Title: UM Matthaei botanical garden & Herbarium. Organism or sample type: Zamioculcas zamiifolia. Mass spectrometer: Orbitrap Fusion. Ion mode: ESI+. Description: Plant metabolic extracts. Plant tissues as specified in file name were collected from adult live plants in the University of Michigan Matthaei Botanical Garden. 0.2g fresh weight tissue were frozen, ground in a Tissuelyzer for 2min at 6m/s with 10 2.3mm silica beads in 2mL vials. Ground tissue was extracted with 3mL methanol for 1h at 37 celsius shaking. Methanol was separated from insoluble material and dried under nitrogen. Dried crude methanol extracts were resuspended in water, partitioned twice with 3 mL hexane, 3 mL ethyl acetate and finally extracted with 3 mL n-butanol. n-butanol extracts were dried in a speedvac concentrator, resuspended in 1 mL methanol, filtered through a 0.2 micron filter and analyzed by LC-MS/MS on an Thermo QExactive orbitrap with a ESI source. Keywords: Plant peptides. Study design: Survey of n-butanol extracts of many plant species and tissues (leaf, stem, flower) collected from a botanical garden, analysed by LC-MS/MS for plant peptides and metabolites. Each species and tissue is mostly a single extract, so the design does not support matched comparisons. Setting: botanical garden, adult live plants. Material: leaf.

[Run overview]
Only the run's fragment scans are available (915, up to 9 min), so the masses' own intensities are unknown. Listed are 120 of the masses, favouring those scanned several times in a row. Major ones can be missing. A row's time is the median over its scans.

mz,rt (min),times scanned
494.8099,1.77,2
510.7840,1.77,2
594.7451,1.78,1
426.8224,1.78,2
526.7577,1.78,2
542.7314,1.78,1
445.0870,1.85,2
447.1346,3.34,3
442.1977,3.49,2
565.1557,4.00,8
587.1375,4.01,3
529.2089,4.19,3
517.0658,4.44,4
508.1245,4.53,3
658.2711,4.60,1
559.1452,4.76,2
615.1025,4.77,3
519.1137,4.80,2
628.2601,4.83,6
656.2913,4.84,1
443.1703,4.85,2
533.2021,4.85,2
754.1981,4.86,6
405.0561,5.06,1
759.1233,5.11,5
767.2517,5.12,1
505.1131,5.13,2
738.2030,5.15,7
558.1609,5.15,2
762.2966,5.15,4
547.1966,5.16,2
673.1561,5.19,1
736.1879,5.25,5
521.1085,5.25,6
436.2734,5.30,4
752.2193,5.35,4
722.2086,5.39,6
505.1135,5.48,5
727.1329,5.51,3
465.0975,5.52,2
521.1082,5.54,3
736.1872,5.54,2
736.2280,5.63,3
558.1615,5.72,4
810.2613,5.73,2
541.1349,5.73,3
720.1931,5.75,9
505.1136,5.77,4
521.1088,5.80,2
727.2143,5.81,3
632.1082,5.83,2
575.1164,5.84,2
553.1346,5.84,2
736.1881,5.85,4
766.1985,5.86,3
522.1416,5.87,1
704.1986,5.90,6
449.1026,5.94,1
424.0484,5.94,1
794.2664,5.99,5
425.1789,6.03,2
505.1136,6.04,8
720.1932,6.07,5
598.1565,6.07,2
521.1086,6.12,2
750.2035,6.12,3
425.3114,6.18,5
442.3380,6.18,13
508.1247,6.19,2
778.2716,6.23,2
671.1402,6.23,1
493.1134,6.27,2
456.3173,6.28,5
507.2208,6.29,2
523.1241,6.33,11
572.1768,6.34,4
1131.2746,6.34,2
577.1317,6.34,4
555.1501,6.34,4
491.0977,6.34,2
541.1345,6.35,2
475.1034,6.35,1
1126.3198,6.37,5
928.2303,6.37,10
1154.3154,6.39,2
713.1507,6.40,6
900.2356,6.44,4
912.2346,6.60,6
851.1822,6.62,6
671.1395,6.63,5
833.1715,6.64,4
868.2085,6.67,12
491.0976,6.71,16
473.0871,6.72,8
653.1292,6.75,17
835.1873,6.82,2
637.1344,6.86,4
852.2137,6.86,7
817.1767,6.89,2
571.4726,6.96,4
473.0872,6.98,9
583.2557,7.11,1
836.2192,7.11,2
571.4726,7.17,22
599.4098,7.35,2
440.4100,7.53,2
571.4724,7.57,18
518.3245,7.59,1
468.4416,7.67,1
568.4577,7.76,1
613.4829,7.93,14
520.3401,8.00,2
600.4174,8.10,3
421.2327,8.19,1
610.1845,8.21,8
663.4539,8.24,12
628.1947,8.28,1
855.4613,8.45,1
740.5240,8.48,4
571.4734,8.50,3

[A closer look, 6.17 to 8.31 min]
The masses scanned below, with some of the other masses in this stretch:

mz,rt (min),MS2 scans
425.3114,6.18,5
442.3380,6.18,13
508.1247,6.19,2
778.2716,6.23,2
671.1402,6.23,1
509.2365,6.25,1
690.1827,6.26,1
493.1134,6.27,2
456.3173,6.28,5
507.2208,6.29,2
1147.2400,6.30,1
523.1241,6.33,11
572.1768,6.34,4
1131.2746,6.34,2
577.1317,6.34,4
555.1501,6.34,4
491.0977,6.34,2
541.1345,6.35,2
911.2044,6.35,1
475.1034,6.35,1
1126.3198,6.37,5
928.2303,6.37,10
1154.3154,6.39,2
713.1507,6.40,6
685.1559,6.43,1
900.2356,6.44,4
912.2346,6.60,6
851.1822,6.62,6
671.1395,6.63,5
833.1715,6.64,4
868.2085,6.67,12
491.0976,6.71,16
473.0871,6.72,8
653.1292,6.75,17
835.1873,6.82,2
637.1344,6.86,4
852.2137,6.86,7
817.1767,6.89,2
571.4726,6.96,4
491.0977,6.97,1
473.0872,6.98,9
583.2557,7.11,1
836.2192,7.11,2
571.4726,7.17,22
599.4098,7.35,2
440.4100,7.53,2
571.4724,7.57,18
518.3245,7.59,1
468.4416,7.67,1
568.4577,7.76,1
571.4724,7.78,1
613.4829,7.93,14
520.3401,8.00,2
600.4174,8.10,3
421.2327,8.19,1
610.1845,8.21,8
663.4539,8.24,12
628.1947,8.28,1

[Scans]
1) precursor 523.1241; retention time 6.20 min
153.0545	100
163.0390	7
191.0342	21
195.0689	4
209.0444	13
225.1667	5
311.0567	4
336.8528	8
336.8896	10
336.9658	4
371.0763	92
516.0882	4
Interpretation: Likely formula C27H22O11 ([M+H]+, ion C27H23O11+).
Assigned peaks: 153.0545 C8H9O3+; 163.0390 C9H7O3+; 191.0342 C10H7O4+; 209.0444 C10H9O5+; 311.0567 C17H11O6+; 371.0763 C19H15O8+ (C8H8O3 lost)

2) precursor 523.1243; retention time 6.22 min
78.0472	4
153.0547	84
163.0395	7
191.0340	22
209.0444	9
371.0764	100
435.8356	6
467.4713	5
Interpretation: Likely formula C27H22O11 ([M+H]+, ion C27H23O11+).
Assigned peaks: 153.0547 C8H9O3+; 163.0395 C9H7O3+; 191.0340 C10H7O4+; 209.0444 C10H9O5+; 371.0764 C19H15O8+ (C8H8O3 lost)

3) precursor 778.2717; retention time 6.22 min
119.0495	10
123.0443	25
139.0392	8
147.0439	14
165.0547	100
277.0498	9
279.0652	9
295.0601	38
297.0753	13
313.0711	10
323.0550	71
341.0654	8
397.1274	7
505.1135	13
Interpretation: Fragments with one fitting formula: 139.0392 C7H7O3+, 123.0443 C7H7O2+. No confident formula. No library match.

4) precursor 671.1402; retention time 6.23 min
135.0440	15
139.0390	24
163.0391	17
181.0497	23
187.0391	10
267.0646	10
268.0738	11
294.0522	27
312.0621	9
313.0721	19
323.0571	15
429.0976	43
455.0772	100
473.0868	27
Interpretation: Likely formula C35H26O14 ([M+H]+, ion C35H27O14+). A better scan would help confirm this.
Assigned peaks: 135.0440 C8H7O2+; 139.0390 C7H7O3+; 163.0391 C9H7O3+; 181.0497 C9H9O4+; 187.0391 C11H7O3+; 267.0646 C16H11O4+; 268.0738 C16H12O4+•; 294.0522 C17H10O5+•; 313.0721 C17H13O6+; 429.0976 C25H17O7+; 455.0772 C26H15O8+; 473.0868 C26H17O9+ (C9H10O5 lost)

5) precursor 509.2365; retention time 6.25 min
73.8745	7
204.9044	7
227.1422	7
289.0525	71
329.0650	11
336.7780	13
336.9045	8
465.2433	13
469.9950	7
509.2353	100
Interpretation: Tentative composition C24H38NaO10+.
Assigned peaks: 227.1422 C16H19O+; 289.0525 C9H14NaO9+; 509.2353 C24H38NaO10+ precursor

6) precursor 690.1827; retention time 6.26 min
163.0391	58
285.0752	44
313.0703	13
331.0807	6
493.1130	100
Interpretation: Formula candidates: C35H32NO14+ 0.47. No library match.

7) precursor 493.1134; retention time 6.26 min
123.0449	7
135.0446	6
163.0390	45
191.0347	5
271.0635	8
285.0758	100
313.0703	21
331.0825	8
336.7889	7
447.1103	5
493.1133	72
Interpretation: Tentative composition C26H21O10+.
Possible structures for C26H20O10 [M+H]+ (probability): Salvianolic acid C, O=C(C=Cc1ccc(O)c2oc(-c3ccc(O)c(O)c3)cc12)OC(Cc1ccc(O)c(O)c1)C(=O)O: 5%; O=C(O)C=Cc1ccc(OC2Oc3ccc(C=CC(=O)O)cc3OC2c2ccc(O)c(O)c2)c(O)c1: 4%; O=C(C=Cc1ccc2c(c1)OC(c1ccc(O)c(O)c1)C(C(=O)O)O2)OC=Cc1ccc(O)c(O)c1: 4%; O=C(C=Cc1ccc2c(c1)OC(C(=O)O)C(c1ccc(O)c(O)c1)O2)OC=Cc1ccc(O)c(O)c1: 3%; O=C(O)C=Cc1ccc2c(c1)OC(c1ccc(O)c(O)c1)C(c1cc(O)c(O)cc1C=CC(=O)O)O2: 3%; not listed: 81%
Assigned peaks: 123.0449 C7H7O2+; 135.0446 C8H7O2+; 163.0390 C9H7O3+; 191.0347 C10H7O4+; 285.0758 C16H13O5+; 313.0703 C17H13O6+ (C9H8O4 lost); 331.0825 C17H15O7+ (C9H6O3 lost); 493.1133 C26H21O10+ precursor

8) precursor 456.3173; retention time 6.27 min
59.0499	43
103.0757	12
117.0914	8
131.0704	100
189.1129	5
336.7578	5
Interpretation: Likely formula C21H42O9 ([M+NH4]+, ion C21H46NO9+).
Possible structures for C21H42O9 [M+NH4]+ (probability): CC(O)COC(C)COC(C)COC(C)COC(C)COC(C)COC(C)C(=O)O (in silico): 15%; CC(O)COC(C)COC(C)COC(C)COC(C)COC(C)COCCC(=O)O: 5%; not listed: 80%
Assigned peaks: 59.0499 C3H7O+; 103.0757 C5H11O2+; 117.0914 C6H13O2+; 131.0704 C6H11O3+; 189.1129 C9H17O4+

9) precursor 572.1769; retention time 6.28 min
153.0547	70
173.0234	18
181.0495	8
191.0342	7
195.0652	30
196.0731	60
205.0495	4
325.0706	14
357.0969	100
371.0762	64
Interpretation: Likely formula C28H26O12 ([M+NH4]+, ion C28H30NO12+).
Assigned peaks: 153.0547 C8H9O3+; 181.0495 C9H9O4+; 191.0342 C10H7O4+; 195.0652 C10H11O4+; 196.0731 C10H12O4+•; 205.0495 C11H9O4+; 325.0706 C18H13O6+; 357.0969 C19H17O7+; 371.0762 C19H15O8+

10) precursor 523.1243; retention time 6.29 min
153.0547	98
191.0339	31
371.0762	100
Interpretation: Likely formula C27H22O11 ([M+H]+, ion C27H23O11+).
Assigned peaks: 153.0547 C8H9O3+; 191.0339 C10H7O4+; 371.0762 C19H15O8+ (C8H8O3 lost)

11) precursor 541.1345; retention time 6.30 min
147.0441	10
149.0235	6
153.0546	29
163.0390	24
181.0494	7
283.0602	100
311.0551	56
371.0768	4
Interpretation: Likely formula C27H24O12 ([M+H]+, ion C27H25O12+).
Assigned peaks: 147.0441 C9H7O2+; 149.0235 C8H5O3+; 153.0546 C8H9O3+; 163.0390 C9H7O3+; 181.0494 C9H9O4+; 283.0602 C16H11O5+; 311.0551 C17H11O6+; 371.0768 C19H15O8+ (C8H10O4 lost)

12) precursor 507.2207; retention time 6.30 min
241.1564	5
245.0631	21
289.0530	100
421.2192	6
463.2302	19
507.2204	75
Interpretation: Likely formula C24H36O10 ([M+Na]+, ion C24H36NaO10+).
Assigned peaks: 241.1564 C15H22NaO+; 245.0631 C8H14NaO7+; 289.0530 C9H14NaO9+; 421.2192 C21H34NaO7+ (C3H2O3 lost); 463.2302 C23H36NaO8+ (CO2 lost); 507.2204 C24H36NaO10+ precursor

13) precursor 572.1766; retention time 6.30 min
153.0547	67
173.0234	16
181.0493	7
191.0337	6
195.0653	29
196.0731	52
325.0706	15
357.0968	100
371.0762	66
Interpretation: Likely formula C28H26O12 ([M+NH4]+, ion C28H30NO12+).
Assigned peaks: 153.0547 C8H9O3+; 181.0493 C9H9O4+; 191.0337 C10H7O4+; 195.0653 C10H11O4+; 196.0731 C10H12O4+•; 325.0706 C18H13O6+; 357.0968 C19H17O7+; 371.0762 C19H15O8+

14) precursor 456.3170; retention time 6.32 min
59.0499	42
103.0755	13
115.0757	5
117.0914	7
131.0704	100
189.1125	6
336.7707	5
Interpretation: Likely formula C21H42O9 ([M+NH4]+, ion C21H46NO9+).
Possible structures for C21H42O9 [M+NH4]+ (probability): CC(O)COC(C)COC(C)COC(C)COC(C)COC(C)COC(C)C(=O)O (in silico): 15%; CC(O)COC(C)COC(C)COC(C)COC(C)COC(C)COCCC(=O)O: 5%; not listed: 80%
Assigned peaks: 59.0499 C3H7O+; 103.0755 C5H11O2+; 115.0757 C6H11O2+; 117.0914 C6H13O2+; 131.0704 C6H11O3+; 189.1125 C9H17O4+

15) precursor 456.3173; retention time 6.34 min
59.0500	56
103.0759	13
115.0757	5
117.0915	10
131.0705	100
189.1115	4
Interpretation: Likely formula C21H42O9 ([M+NH4]+, ion C21H46NO9+). Likely class: Organooxygen compounds.
Possible structures for C21H42O9 [M+NH4]+ (probability): CC(O)COC(C)COC(C)COC(C)COC(C)COC(C)COC(C)C(=O)O (in silico): 15%; CC(O)COC(C)COC(C)COC(C)COC(C)COC(C)COCCC(=O)O: 5%; not listed: 80%
Assigned peaks: 59.0500 C3H7O+; 103.0759 C5H11O2+; 115.0757 C6H11O2+; 117.0915 C6H13O2+; 131.0705 C6H11O3+; 189.1115 C9H17O4+

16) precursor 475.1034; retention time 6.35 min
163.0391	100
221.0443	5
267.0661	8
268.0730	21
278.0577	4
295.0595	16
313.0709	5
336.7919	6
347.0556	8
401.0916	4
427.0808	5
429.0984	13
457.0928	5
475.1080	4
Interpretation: Tentative composition C26H19O9+.
Assigned peaks: 163.0391 C9H7O3+; 221.0443 C11H9O5+; 267.0661 C16H11O4+; 268.0730 C16H12O4+•; 295.0595 C17H11O5+ (C9H8O4 lost); 313.0709 C17H13O6+ (C9H6O3 lost); 347.0556 C20H11O6+ (C6H8O3 lost); 427.0808 C25H15O7+ (CH4O2 lost); 429.0984 C25H17O7+ (CH2O2 lost); 457.0928 C26H17O8+ (H2O lost); 475.1080 C26H19O9+ precursor

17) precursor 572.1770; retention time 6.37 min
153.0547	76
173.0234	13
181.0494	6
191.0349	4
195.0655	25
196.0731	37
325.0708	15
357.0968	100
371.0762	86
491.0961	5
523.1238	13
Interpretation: Likely formula C28H26O12 ([M+NH4]+, ion C28H30NO12+).
Assigned peaks: 153.0547 C8H9O3+; 181.0494 C9H9O4+; 191.0349 C10H7O4+; 195.0655 C10H11O4+; 196.0731 C10H12O4+•; 325.0708 C18H13O6+; 357.0968 C19H17O7+; 371.0762 C19H15O8+; 491.0961 C26H19O10+; 523.1238 C27H23O11+

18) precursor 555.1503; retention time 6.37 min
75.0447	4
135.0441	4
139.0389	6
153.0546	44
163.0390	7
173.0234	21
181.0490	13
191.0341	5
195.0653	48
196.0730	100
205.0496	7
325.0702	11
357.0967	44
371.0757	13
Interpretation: Elutes with scan 9, and together they fit one molecule, C28H26O12, as [M+NH4]+ there and [M+H]+ here. So this ion is probably C28H27O12+.
Assigned peaks: 75.0447 C3H7O2+; 135.0441 C8H7O2+; 139.0389 C7H7O3+; 153.0546 C8H9O3+; 163.0390 C9H7O3+; 181.0490 C9H9O4+; 191.0341 C10H7O4+; 195.0653 C10H11O4+; 196.0730 C10H12O4+•; 205.0496 C11H9O4+; 325.0702 C18H13O6+; 357.0967 C19H17O7+ (C9H10O5 lost); 371.0757 C19H15O8+ (C9H12O4 lost)

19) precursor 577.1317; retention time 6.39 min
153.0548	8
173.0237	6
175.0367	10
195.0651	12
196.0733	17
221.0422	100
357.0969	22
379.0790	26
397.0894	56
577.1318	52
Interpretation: Elutes with scan 9, and the two masses fit one molecule, C28H26O12, as [M+NH4]+ there and [M+Na]+ here. That would make the ion C28H26NaO12+.
Assigned peaks: 153.0548 C8H9O3+; 175.0367 C8H8NaO3+; 195.0651 C10H11O4+; 196.0733 C10H12O4+•; 221.0422 C9H10NaO5+; 357.0969 C19H17O7+; 379.0790 C19H16NaO7+ (C9H10O5 lost); 397.0894 C19H18NaO8+ (C9H8O4 lost); 577.1318 C28H26NaO12+ precursor

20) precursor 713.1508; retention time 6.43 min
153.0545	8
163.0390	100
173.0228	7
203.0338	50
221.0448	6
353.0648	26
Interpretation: Formula candidates: C37H29O15+ 0.48; C30H34O18P+ 0.14. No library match.

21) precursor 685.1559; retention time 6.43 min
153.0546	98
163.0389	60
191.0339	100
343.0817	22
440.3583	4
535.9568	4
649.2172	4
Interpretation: Formula candidates: C28H33N2O16S+ 0.28. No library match.

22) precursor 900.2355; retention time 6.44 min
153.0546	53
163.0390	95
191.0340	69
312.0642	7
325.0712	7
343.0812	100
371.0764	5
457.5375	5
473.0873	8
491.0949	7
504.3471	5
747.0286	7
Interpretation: Likely formula C45H38O19 ([M+NH4]+, ion C45H42NO19+).
Assigned peaks: 153.0546 C8H9O3+; 163.0390 C9H7O3+; 191.0340 C10H7O4+; 325.0712 C18H13O6+; 343.0812 C18H15O7+; 371.0764 C19H15O8+; 473.0873 C26H17O9+

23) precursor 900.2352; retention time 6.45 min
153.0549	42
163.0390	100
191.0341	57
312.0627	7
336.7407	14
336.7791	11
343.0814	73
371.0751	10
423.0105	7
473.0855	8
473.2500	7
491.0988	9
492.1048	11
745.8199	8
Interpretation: Likely formula C45H38O19 ([M+NH4]+, ion C45H42NO19+).
Assigned peaks: 153.0549 C8H9O3+; 163.0390 C9H7O3+; 191.0341 C10H7O4+; 343.0814 C18H15O7+; 371.0751 C19H15O8+; 473.0855 C26H17O9+; 473.2500 C34H33O2+; 491.0988 C26H19O10+

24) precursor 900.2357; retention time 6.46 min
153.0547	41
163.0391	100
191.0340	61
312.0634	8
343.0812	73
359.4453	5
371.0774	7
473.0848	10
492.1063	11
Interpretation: Likely formula C45H38O19 ([M+NH4]+, ion C45H42NO19+).
Assigned peaks: 153.0547 C8H9O3+; 163.0391 C9H7O3+; 191.0340 C10H7O4+; 343.0812 C18H15O7+; 371.0774 C19H15O8+

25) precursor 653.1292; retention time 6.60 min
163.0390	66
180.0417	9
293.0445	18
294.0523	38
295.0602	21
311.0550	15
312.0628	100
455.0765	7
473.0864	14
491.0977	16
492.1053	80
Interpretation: Formula candidates: C35H25O13+ 0.53. The first would be C35H24O13 as [M+H]+. Under C35H25O13+: fragments: 491.0977 C26H19O10+, 473.0864 C26H17O9+, 455.0765 C26H15O8+, 311.0550 C17H11O6+, 295.0602 C17H11O5+, 293.0445 C17H9O5+, 163.0390 C9H7O3+. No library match.

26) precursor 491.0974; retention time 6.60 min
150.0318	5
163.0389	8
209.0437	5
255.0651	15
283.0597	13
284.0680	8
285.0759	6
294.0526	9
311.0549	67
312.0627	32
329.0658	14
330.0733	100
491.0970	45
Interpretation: Formula candidates: C26H19O10+ 0.86. Under C26H19O10+: assigned product ions: 329.0658 C17H13O7+, 311.0549 C17H11O6+, 285.0759 C16H13O5+, 283.0597 C16H11O5+, 255.0651 C15H11O4+, 209.0437 C10H9O5+, 163.0389 C9H7O3+. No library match.

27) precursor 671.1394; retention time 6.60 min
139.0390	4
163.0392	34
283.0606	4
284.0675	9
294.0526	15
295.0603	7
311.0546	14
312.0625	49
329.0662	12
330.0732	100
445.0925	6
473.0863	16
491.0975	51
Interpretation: Formula candidates: C35H27O14+ 0.50. The first would be C35H26O14 as [M+H]+. Under C35H27O14+: peaks explained: 491.0975 C26H19O10+, 473.0863 C26H17O9+, 445.0925 C25H17O8+, 329.0662 C17H13O7+, 311.0546 C17H11O6+, 295.0603 C17H11O5+, 283.0606 C16H11O5+, 163.0392 C9H7O3+, 139.0390 C7H7O3+. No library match.

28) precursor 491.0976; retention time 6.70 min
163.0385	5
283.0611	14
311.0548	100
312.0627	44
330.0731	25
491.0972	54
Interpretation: The ion is best explained as C26H19O10+.
Assigned peaks: 163.0385 C9H7O3+; 283.0611 C16H11O5+; 311.0548 C17H11O6+ (C9H8O4 lost); 312.0627 C17H12O6+•; 330.0731 C17H14O7+•; 491.0972 C26H19O10+ precursor

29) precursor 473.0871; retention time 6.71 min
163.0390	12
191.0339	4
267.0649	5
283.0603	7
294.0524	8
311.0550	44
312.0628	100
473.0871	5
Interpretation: Formula candidates: C26H17O9+ 0.77; C21H22NaO9S+ 0.16. The first would be C26H16O9 as [M+H]+. Under C26H17O9+: assigned product ions: 311.0550 C17H11O6+, 283.0603 C16H11O5+, 267.0649 C16H11O4+, 191.0339 C10H7O4+, 163.0390 C9H7O3+. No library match.

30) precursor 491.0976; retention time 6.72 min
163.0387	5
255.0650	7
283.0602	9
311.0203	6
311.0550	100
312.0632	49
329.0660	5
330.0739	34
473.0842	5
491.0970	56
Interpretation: The ion is best explained as C26H19O10+.
Assigned peaks: 163.0387 C9H7O3+; 255.0650 C15H11O4+; 283.0602 C16H11O5+; 311.0550 C17H11O6+ (C9H8O4 lost); 312.0632 C17H12O6+•; 329.0660 C17H13O7+ (C9H6O3 lost); 330.0739 C17H14O7+•; 491.0970 C26H19O10+ precursor

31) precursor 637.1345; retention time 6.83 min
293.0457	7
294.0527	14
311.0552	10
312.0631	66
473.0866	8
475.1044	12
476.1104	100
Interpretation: Formula candidates: C35H25O12+ 0.49. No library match.

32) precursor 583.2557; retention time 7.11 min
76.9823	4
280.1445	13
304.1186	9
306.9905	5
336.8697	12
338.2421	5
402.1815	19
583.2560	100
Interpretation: Tentative composition C33H35N4O6+.
Possible structures for C33H34N4O6 [M+H]+ (probability): C=Cc1c(C)c2n(c1=CC1=NC(=O)C(CCC(=O)O)=C1C)CCc1c([nH]c(C=C3NC(=O)C(CCC(=O)O)=C3C)c1C)C=2: 12%; C=CC1=C(C)C(=O)NC1=CC1=NC2=Cc3c(C)c(CCC(=O)O)c(C=C4NC(=O)C(C)=C4CCC(=O)O)n3CCC2=C1C: 3%; not listed: 85%
Assigned peaks: 280.1445 C17H18N3O+; 304.1186 C16H18NO5+; 402.1815 C24H24N3O3+ (C9H11NO3 lost); 583.2560 C33H35N4O6+ precursor

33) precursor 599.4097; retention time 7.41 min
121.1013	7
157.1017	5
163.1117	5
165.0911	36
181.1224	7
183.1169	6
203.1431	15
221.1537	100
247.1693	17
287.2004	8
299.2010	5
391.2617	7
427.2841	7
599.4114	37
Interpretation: Tentative composition C40H55O4+. Likely class: Prenol lipids.
Assigned peaks: 121.1013 C9H13+; 157.1017 C12H13+; 163.1117 C11H15O+; 165.0911 C10H13O2+; 181.1224 C11H17O2+; 183.1169 C14H15+; 203.1431 C14H19O+; 221.1537 C14H21O2+; 247.1693 C16H23O2+; 287.2004 C19H27O2+; 299.2010 C20H27O2+; 391.2617 C27H35O2+; 427.2841 C27H39O4+ (C13H16 lost); 599.4114 C40H55O4+ precursor

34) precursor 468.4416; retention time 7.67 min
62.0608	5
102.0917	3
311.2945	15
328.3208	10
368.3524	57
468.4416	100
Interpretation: Likely CCCCCCCCCCCCCCCCCC(=O)OCCN1C(C)(C)CC(O)CC1(C)C or a close isomer (C29H57NO3, [M+H]+).
Assigned peaks: 62.0608 C2H8NO+; 102.0917 C5H12NO+; 311.2945 C20H39O2+ (C9H19NO lost); 328.3208 C20H42NO2+ (C9H16O lost); 368.3524 C23H46NO2+ (C6H12O lost); 468.4416 C29H58NO3+ precursor

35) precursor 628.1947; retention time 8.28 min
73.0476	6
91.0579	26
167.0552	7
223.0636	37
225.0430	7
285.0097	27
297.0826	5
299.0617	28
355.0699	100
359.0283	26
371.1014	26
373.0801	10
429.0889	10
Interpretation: Reads as siloxane background ion.

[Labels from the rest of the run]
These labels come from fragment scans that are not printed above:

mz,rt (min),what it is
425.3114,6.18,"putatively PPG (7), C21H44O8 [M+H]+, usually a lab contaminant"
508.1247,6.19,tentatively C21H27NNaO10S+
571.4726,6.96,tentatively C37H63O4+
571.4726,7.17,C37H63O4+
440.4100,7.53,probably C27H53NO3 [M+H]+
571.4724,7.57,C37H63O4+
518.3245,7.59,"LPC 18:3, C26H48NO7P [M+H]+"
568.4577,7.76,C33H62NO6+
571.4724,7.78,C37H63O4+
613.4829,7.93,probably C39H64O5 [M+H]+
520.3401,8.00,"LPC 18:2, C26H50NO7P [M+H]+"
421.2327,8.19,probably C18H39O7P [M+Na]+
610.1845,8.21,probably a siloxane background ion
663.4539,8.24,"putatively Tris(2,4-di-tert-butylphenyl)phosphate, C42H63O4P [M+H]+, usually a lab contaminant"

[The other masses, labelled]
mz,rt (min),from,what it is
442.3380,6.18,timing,"probably [M+NH4]+ of the molecule that gives 425.3114 (putatively PPG (7)), usually a lab contaminant"
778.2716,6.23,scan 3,unassigned
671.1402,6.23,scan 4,probably C35H26O14 [M+H]+
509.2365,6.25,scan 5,tentatively C24H38NaO10+
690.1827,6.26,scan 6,unassigned
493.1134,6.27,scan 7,tentatively C26H21O10+
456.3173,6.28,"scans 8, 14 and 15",probably C21H42O9 [M+NH4]+
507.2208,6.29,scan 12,probably C24H36O10 [M+Na]+
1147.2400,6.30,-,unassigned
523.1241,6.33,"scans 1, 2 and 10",probably C27H22O11 [M+H]+
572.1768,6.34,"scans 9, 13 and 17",probably C28H26O12 [M+NH4]+
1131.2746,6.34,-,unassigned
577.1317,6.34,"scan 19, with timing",probably [M+Na]+ of the molecule that gives 572.1768 (C28H26O12)
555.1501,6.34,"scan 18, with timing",probably [M+H]+ of the molecule that gives 572.1768 (C28H26O12)
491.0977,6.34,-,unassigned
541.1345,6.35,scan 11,probably C27H24O12 [M+H]+
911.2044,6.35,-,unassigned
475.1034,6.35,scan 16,tentatively C26H19O9+
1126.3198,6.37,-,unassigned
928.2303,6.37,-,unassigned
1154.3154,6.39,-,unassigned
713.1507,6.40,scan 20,unassigned
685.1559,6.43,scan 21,unassigned
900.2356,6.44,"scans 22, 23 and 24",probably C45H38O19 [M+NH4]+
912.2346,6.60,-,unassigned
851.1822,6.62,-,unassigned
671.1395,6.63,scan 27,unassigned
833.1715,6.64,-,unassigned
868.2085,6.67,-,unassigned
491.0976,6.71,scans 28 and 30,C26H19O10+
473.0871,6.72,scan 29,unassigned
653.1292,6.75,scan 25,unassigned
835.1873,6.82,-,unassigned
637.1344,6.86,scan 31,unassigned
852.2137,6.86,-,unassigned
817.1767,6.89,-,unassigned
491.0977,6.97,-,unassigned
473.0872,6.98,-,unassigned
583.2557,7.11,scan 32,tentatively C33H35N4O6+
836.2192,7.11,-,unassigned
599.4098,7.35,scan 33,tentatively C40H55O4+
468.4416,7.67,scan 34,"likely CCCCCCCCCCCCCCCCCC(=O)OCCN1C(C)(C)CC(O)CC1(C)C or an isomer, C29H57NO3 [M+H]+, usually a lab contaminant"
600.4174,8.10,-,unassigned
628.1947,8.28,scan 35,probably a siloxane background ion

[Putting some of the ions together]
- At 6.18 min, 2 masses probably come from one molecule, putatively PPG (7) (C21H44O8), usually a lab contaminant: 425.3114 [M+H]+ and 442.3380 [M+NH4]+.
- At 6.34 min, 3 masses probably come from one molecule, C28H26O12: 572.1768 [M+NH4]+, 555.1501 [M+H]+ and 577.1317 [M+Na]+.